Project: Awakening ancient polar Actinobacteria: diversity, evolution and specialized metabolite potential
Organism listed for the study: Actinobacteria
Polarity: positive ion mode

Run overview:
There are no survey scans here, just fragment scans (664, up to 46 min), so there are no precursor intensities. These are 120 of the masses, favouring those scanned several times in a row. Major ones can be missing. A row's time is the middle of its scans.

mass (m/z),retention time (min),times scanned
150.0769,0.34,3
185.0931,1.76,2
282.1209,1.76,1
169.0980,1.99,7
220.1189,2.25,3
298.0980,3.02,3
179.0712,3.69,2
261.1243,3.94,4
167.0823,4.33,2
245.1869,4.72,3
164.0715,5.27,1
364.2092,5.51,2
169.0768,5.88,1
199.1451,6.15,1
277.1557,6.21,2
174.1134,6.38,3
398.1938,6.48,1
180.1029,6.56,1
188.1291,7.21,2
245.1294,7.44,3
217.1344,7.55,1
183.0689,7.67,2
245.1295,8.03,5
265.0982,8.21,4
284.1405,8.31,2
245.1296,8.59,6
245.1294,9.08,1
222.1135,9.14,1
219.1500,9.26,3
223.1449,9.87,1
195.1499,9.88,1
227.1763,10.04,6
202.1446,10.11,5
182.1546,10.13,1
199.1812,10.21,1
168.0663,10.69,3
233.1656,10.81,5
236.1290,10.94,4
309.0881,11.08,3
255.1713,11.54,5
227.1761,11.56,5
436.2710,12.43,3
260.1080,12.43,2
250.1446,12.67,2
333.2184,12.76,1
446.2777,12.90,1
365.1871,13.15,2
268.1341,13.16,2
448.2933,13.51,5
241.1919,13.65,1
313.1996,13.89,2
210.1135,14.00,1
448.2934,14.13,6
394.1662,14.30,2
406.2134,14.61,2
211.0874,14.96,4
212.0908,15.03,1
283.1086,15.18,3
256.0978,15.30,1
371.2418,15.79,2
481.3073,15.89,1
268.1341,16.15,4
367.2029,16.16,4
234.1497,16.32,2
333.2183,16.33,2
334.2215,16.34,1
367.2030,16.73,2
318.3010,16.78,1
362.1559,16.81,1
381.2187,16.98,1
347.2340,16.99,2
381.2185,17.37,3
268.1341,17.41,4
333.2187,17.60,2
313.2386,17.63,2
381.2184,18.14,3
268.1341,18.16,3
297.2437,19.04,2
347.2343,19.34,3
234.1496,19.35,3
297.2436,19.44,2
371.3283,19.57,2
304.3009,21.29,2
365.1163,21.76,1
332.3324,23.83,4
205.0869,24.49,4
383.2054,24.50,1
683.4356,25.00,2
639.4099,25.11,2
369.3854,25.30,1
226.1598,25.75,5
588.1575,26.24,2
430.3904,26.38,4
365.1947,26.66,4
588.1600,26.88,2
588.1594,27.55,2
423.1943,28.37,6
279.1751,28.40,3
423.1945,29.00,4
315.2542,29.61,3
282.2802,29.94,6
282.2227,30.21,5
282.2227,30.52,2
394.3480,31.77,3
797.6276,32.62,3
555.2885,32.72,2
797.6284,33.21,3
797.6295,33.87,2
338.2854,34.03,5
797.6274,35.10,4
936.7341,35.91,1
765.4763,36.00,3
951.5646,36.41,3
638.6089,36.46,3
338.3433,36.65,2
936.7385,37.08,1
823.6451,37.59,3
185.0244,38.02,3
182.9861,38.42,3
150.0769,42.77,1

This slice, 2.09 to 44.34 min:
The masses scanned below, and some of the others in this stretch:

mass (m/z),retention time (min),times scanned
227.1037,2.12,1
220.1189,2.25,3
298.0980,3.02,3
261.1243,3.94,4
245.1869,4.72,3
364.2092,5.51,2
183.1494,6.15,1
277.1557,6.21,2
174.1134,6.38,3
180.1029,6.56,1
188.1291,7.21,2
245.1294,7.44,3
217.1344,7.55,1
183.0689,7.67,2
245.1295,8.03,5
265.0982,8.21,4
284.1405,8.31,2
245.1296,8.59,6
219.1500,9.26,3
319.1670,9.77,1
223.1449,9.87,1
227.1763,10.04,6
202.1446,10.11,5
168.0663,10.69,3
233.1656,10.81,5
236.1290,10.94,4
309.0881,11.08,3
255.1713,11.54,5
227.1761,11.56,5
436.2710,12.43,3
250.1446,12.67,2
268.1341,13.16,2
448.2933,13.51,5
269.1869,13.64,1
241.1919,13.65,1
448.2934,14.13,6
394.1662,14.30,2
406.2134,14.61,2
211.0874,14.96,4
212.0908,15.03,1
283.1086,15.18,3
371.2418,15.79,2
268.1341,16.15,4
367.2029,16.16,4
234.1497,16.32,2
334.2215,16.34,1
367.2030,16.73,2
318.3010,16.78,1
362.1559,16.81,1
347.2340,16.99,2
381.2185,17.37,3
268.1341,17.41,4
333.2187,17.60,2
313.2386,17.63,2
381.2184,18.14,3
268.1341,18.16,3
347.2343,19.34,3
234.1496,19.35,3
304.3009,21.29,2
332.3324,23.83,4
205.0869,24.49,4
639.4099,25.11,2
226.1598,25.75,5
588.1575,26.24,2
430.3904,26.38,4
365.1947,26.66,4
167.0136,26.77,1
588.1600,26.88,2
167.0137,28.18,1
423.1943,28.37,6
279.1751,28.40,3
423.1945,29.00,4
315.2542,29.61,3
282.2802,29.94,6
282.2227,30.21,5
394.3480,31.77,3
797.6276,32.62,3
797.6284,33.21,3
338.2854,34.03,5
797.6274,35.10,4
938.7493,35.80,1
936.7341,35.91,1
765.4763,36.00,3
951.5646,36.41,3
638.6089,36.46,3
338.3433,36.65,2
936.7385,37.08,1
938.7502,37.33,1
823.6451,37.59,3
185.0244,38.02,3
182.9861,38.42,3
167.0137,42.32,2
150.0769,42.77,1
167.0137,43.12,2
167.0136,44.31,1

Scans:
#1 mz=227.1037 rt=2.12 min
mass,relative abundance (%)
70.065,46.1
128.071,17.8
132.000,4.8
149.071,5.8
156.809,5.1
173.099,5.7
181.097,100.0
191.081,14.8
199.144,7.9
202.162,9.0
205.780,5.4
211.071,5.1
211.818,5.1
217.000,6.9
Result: Likely formula C10H14N2O4 ([M+H]+, ion C10H15N2O4+). Confidence 0.74.
Possible structures for C10H14N2O4 [M+H]+ (probability):
  Cyclo(Pro-Glu), O=C(O)CCC1NC(=O)C2CCCN2C1=O (0.14)
  Carbidopa, CC(Cc1ccc(O)c(O)c1)(NN)C(=O)O (0.07)
  NC(CCCNC(=O)c1ccco1)C(=O)O (in silico) (0.03)
  not listed (0.76)
Annotated peaks:
  70.065 C4H8N+
  128.071 C6H10NO2+
  149.071 C8H9N2O+
  181.097 C9H13N2O2+
  191.081 C10H11N2O2+
  211.071 C9H11N2O4+

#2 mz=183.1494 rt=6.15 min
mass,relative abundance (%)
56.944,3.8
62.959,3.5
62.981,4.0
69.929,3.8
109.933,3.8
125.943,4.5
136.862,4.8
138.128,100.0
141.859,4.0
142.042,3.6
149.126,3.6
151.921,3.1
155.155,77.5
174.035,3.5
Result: Likely formula C10H18N2O ([M+H]+, ion C10H19N2O+). A better scan would help confirm this. Confidence 0.79.
Annotated peaks:
  138.128 C9H16N+
  155.155 C9H19N2+

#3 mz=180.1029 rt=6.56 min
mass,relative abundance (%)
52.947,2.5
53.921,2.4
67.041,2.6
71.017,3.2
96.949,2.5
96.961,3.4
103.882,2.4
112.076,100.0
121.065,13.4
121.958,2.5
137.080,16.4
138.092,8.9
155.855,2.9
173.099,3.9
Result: Formula candidates: C10H14NO2+, score 0.75. Top candidate: [M+H]+ of C10H13NO2. Assuming C10H14NO2+: assigned product ions: 138.092 C8H12NO+, 121.065 C8H9O+, 112.076 C6H10NO+. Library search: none.

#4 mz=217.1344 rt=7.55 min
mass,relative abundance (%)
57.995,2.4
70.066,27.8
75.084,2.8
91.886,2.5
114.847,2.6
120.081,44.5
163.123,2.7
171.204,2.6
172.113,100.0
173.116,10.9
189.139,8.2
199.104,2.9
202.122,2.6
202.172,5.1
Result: Best ion formula, uncertain: C13H17N2O+. May be an in-source fragment. Confidence 0.72.
Annotated peaks:
  70.066 C4H8N+
  120.081 C8H10N+
  172.113 C12H14N+
  189.139 C12H17N2+

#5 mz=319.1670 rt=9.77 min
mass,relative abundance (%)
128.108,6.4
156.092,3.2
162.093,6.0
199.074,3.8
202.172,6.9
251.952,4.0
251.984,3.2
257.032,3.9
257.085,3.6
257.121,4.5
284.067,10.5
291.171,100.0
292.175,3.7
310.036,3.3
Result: Precursor loses CO to 291.171. Fragments with one fitting formula: 128.108 C7H14NO+. No formula scored well. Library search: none.

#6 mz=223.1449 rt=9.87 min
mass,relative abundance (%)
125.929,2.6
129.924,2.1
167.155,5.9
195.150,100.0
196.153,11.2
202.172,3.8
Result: Precursor loses CO to 195.150. Formula candidates: C12H19N2O2+, score 0.50. Assuming C12H19N2O2+: fragment formulas: 195.150 C11H19N2O+, 167.155 C10H19N2+. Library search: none.

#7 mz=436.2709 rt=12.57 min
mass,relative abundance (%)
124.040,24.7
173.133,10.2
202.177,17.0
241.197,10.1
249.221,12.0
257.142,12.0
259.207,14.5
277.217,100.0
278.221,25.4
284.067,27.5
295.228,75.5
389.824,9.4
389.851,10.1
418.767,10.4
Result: Best ion formula, uncertain: C24H38NO6+. Confidence 0.82.
Annotated peaks:
  124.040 C6H6NO2+
  173.133 C13H17+
  249.221 C17H29O+
  257.142 C16H19NO2+•
  277.217 C18H29O2+
  295.228 C18H31O3+

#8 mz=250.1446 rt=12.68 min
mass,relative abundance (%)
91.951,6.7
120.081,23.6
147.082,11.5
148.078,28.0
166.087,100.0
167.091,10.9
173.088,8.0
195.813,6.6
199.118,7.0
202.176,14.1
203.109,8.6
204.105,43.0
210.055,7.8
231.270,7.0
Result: Ion formula C14H20NO3+; adduct and structure open. A better scan would help confirm this. Confidence 0.98.
Annotated peaks:
  120.081 C8H10N+
  147.082 C10H11O+
  166.087 C9H12NO2+

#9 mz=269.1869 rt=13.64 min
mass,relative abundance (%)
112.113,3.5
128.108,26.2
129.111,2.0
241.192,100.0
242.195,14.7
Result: Best ion formula, uncertain: C14H25N2O3+. Confidence 0.68.
Annotated peaks:
  128.108 C7H14NO+
  241.192 C13H25N2O2+

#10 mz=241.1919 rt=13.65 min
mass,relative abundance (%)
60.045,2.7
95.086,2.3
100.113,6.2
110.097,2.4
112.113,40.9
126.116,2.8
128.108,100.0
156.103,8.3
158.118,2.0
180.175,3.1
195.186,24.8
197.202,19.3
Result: Precursor loses CO2 to 197.202, CH2O2 to 195.186. Formula candidates: C13H25N2O2+, score 0.86. Top candidate: [M+H]+ of C13H24N2O2. Assuming C13H25N2O2+: fragments: 197.202 C12H25N2+, 195.186 C12H23N2+, 156.103 C8H14NO2+, 128.108 C7H14NO+, 112.113 C7H14N+, 100.113 C6H14N+. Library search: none.

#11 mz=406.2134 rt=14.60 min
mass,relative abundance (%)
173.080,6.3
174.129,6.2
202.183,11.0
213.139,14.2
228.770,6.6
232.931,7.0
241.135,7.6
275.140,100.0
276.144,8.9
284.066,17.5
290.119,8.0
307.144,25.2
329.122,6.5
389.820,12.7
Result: Fragments with one fitting formula: 174.129 C12H16N+. Formula candidates: C24H28N3O3+, score 0.16. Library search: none.

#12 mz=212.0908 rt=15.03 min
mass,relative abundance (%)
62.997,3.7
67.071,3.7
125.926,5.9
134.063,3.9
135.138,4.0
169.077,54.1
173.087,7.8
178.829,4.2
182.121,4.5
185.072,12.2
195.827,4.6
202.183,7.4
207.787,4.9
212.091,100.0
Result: Likely formula C13H10N2O ([M+H]+, ion C13H11N2O+). The selected precursor is its M+1 isotope peak. Confidence 0.81.

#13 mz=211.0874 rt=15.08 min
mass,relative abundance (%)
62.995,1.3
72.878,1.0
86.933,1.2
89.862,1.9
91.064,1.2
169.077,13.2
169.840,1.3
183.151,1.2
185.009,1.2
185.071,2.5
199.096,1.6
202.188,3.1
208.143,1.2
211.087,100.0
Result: Likely formula C13H10N2O ([M+H]+, ion C13H11N2O+). Confidence 0.91.
Possible structures for C13H10N2O [M+H]+ (probability):
  1-acetyl beta carboline, CC(=O)c1nccc2c1[nH]c1ccccc12 (0.12)
  1-(9H-pyrido[3,4-b]indol-3-yl)ethanone, CC(=O)c1cc2c(cn1)[nH]c1ccccc12 (0.04)
  1-pyrido[4,3-b]indol-5-ylethanone, CC(=O)n1c2ccccc2c2cnccc21 (0.04)
  not listed (0.80)
Annotated peaks:
  169.077 C11H9N2+
  185.071 C11H9N2O+
  211.087 C13H11N2O+ (precursor)

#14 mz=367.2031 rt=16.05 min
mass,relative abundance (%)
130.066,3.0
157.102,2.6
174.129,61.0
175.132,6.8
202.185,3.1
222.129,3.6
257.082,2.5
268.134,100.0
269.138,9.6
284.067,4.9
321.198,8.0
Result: Likely formula C22H26N2O3 ([M+H]+, ion C22H27N2O3+). Confidence 0.97.
Possible structures for C22H26N2O3 [M+H]+ (probability):
  O=C(O)C(Cc1ccccc1)NC(Cc1ccccc1)C(=O)N1CCCC1 (in silico) (0.11)
  CC(C)C(N)C(=O)N1Cc2ccccc2CC1C(=O)OCc1ccccc1 (0.05)
  not listed (0.84)
Annotated peaks:
  174.129 C12H16N+
  268.134 C17H18NO2+
  321.198 C21H25N2O+

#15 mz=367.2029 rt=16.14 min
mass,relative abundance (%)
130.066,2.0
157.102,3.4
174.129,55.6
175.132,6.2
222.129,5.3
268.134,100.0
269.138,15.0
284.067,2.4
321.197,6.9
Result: Likely formula C22H26N2O3 ([M+H]+, ion C22H27N2O3+). Confidence 0.98.
Possible structures for C22H26N2O3 [M+H]+ (probability):
  O=C(O)C(Cc1ccccc1)NC(Cc1ccccc1)C(=O)N1CCCC1 (in silico) (0.11)
  CC(C)C(N)C(=O)N1Cc2ccccc2CC1C(=O)OCc1ccccc1 (0.05)
  not listed (0.84)
Annotated peaks:
  174.129 C12H16N+
  222.129 C16H16N+
  268.134 C17H18NO2+
  321.197 C21H25N2O+

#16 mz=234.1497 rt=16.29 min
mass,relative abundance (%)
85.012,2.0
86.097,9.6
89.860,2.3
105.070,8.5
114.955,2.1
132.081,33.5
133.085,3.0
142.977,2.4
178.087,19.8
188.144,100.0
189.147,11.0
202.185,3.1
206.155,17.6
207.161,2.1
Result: Ion formula C14H20NO2+; adduct and structure open. May be an in-source fragment. Confidence 0.99.
Annotated peaks:
  86.097 C5H12N+
  105.070 C8H9+
  132.081 C9H10N+
  178.087 C10H12NO2+
  188.144 C13H18N+
  206.155 C13H20NO+

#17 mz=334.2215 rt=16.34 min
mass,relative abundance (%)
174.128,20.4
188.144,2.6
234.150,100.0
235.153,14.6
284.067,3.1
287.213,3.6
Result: Likely formula C19H28N2O3 ([M+H]+, ion C19H29N2O3+). The selected precursor is its M+1 isotope peak. Confidence 0.84.

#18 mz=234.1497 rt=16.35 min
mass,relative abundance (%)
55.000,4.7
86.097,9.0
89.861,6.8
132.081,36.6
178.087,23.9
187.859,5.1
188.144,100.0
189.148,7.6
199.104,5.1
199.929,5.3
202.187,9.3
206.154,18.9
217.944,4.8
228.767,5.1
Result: Best ion formula, uncertain: C14H20NO2+. May be an in-source fragment. Confidence 0.90.
Annotated peaks:
  86.097 C5H12N+
  132.081 C9H10N+
  178.087 C10H12NO2+
  188.144 C13H18N+
  206.154 C13H20NO+

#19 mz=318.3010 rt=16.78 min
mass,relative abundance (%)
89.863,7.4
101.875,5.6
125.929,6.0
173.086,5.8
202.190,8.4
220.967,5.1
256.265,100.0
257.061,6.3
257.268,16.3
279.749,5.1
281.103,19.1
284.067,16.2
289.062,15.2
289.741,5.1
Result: Likely formula C18H39NO3 ([M+H]+, ion C18H40NO3+). Confidence 0.81.
Annotated peaks:
  256.265 C16H34NO+

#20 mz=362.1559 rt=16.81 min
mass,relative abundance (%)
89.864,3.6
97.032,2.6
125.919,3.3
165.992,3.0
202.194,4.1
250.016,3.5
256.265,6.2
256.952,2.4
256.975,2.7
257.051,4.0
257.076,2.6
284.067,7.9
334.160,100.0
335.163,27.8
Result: Precursor loses CO to 334.160. Formula candidates: C23H21FNO2+, score 0.11. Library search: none.

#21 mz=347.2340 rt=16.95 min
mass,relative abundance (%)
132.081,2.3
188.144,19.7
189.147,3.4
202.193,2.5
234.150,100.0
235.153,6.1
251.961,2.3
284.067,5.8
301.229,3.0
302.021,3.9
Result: Likely formula C20H30N2O3 ([M+H]+, ion C20H31N2O3+). Confidence 0.96.
Possible structures for C20H30N2O3 [M+H]+ (probability):
  CC(C)CC(NC(Cc1ccccc1)C(=O)N1CCCCC1)C(=O)O (in silico) (0.11)
  not listed (0.89)
Annotated peaks:
  188.144 C13H18N+
  234.150 C14H20NO2+

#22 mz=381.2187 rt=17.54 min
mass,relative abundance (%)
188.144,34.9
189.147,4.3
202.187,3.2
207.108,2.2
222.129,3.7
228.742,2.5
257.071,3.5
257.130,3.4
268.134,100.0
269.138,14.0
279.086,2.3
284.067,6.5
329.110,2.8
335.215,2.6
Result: Formula candidates: C23H29N2O3+, score 0.82. Top candidate: [M+H]+ of C23H28N2O3. Assuming C23H29N2O3+: fragments: 268.134 C17H18NO2+, 188.144 C13H18N+. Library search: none.

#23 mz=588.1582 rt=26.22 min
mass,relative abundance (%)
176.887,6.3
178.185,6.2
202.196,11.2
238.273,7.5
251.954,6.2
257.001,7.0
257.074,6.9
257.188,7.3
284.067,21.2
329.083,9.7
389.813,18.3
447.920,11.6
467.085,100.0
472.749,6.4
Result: Formula candidates: C24H30NO16+, score 0.39. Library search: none.

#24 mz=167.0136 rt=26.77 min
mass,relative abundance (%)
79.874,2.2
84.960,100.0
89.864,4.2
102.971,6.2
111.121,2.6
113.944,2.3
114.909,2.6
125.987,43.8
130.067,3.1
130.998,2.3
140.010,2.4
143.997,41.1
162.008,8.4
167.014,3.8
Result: Likely inorganic or metal-containing ion. Confidence 0.80.

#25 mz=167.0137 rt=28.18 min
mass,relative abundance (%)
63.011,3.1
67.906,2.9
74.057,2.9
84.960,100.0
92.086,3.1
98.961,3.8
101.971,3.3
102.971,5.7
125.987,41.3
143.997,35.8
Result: Likely inorganic or metal-containing ion. Confidence 0.80.

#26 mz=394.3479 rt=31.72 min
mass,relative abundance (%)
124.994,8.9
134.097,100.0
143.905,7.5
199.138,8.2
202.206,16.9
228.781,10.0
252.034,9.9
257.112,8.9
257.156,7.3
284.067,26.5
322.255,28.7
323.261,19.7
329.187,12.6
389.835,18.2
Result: Likely formula C28H43N ([M+H]+, ion C28H44N+). Confidence 0.83.
Annotated peaks:
  134.097 C9H12N+
  322.255 C23H32N+
  323.261 C23H33N+•

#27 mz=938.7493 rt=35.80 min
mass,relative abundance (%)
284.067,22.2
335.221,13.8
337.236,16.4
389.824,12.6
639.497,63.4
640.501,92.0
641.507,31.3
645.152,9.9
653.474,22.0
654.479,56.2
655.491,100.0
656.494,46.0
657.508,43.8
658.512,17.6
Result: Best ion formula, uncertain: C57H102NaO8+.

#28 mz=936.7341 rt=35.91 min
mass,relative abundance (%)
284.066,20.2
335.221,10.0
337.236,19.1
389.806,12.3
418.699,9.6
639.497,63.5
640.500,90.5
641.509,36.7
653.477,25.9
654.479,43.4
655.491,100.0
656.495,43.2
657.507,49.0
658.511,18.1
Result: Best ion formula, uncertain: C57H100NaO8+.

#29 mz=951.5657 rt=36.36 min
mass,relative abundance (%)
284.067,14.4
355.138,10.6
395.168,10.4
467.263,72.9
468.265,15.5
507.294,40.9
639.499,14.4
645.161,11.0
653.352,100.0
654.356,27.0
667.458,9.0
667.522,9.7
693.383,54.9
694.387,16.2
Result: Best ion formula, uncertain: C49H84NaO16+. Confidence 0.53.
Annotated peaks:
  284.067 C14H13NaO5+•
  355.138 C15H24NaO8+
  395.168 C18H28NaO8+
  467.263 C23H40NaO8+
  507.294 C26H44NaO8+
  667.458 C39H64NaO7+
  693.383 C35H58NaO12+

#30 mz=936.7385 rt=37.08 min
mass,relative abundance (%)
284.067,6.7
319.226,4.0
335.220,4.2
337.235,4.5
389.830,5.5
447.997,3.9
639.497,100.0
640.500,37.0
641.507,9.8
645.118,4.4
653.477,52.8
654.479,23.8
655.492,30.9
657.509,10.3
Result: Best ion formula, uncertain: C57H100NaO8+.

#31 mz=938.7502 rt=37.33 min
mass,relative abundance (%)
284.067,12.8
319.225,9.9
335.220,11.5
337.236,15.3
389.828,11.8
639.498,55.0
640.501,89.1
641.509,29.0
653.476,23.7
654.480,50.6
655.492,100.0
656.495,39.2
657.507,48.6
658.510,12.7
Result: Best ion formula, uncertain: C57H102NaO8+.

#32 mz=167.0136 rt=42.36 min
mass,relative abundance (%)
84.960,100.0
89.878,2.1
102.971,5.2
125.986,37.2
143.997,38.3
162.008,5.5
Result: Likely inorganic or metal-containing ion. Confidence 0.80.

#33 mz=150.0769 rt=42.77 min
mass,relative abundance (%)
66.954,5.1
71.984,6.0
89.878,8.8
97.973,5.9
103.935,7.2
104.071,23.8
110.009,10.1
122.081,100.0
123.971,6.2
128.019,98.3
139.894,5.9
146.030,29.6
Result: Ion formula C5H12NO4+; adduct and structure open. Some main peaks are unassigned, so the spectrum may be mixed.

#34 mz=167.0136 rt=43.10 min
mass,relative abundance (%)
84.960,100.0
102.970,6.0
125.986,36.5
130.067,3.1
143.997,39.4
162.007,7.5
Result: Likely inorganic or metal-containing ion. Confidence 0.80.

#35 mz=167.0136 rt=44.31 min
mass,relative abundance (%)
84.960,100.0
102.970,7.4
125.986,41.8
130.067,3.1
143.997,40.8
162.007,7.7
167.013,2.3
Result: Likely inorganic or metal-containing ion. Confidence 0.80.

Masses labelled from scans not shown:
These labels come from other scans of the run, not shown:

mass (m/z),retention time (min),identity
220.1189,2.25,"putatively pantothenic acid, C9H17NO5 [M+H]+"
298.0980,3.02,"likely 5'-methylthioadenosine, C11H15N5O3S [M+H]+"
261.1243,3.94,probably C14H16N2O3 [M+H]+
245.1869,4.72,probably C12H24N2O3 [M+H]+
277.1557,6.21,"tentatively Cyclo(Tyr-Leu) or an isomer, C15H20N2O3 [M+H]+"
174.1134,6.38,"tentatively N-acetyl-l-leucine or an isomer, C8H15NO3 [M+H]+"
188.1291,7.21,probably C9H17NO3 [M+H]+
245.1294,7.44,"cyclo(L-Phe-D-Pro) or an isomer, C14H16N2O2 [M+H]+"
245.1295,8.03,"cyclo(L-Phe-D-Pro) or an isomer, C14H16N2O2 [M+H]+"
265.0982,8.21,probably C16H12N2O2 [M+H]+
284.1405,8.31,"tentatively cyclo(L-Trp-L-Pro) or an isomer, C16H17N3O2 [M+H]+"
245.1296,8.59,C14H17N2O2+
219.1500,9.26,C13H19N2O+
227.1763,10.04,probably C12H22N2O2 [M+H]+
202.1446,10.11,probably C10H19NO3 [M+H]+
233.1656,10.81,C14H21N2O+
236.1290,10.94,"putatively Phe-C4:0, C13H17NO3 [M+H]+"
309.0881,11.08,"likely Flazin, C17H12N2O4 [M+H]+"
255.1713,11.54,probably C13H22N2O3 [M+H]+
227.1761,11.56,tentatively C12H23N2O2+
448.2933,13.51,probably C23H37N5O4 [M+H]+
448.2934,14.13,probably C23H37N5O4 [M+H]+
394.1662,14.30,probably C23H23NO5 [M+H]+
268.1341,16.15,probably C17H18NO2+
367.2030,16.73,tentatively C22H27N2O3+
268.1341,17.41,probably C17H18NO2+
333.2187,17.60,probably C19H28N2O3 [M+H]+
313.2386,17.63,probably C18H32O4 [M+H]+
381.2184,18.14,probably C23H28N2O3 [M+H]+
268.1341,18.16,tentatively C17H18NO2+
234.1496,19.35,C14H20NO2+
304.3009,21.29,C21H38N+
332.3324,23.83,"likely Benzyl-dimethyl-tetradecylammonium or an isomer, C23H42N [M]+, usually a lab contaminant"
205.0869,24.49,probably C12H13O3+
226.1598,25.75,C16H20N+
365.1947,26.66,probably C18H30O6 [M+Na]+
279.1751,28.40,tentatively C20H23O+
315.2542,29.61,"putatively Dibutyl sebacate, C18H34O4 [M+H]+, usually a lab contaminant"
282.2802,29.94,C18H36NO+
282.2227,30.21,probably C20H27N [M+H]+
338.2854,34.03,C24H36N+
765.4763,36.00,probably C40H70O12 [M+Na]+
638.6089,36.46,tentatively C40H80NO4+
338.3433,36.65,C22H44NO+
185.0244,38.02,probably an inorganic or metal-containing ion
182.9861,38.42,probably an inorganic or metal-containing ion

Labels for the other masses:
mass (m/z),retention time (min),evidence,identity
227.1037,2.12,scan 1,probably C10H14N2O4 [M+H]+
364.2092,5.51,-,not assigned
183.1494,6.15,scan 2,probably C10H18N2O [M+H]+
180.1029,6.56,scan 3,not assigned
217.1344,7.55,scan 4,tentatively C13H17N2O+
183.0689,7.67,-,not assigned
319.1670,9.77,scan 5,not assigned
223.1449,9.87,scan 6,not assigned
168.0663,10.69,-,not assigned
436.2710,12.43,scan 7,tentatively C24H38NO6+
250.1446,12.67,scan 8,probably C14H20NO3+
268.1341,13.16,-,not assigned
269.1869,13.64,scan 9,tentatively C14H25N2O3+
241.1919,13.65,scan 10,not assigned
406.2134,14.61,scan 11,not assigned
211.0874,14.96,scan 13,probably C13H10N2O [M+H]+
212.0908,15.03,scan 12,perhaps an isotope peak of C13H11N2O+
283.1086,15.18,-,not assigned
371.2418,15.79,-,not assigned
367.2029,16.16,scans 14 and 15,probably C22H26N2O3 [M+H]+
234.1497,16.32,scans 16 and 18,C14H20NO2+
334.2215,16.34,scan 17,perhaps an isotope peak of C19H29N2O3+
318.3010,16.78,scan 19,probably C18H39NO3 [M+H]+
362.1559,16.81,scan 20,not assigned
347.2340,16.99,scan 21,probably C20H30N2O3 [M+H]+
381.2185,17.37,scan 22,not assigned
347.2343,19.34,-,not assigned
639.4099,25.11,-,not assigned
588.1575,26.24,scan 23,not assigned
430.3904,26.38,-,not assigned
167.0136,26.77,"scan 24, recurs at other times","probably an inorganic or metal-containing ion (perhaps background, or a peak's tail)"
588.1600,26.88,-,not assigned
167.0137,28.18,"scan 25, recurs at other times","probably an inorganic or metal-containing ion (perhaps background, or a peak's tail)"
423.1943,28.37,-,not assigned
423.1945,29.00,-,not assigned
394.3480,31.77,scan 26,probably C28H43N [M+H]+
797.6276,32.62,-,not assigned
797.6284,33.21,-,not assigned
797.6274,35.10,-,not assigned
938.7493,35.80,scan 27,perhaps an isotope peak of C57H102NaO8+
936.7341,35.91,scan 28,perhaps an isotope peak of C57H100NaO8+
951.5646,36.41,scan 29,tentatively C49H84NaO16+
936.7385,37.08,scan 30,perhaps an isotope peak of C57H100NaO8+
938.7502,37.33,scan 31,perhaps an isotope peak of C57H102NaO8+
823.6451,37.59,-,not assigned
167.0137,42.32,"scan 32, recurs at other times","probably an inorganic or metal-containing ion (perhaps background, or a peak's tail)"
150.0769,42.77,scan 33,probably C5H12NO4+ (the spectrum may be mixed)
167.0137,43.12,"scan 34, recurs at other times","probably an inorganic or metal-containing ion (perhaps background, or a peak's tail)"
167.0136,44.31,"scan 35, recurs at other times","probably an inorganic or metal-containing ion (perhaps background, or a peak's tail)"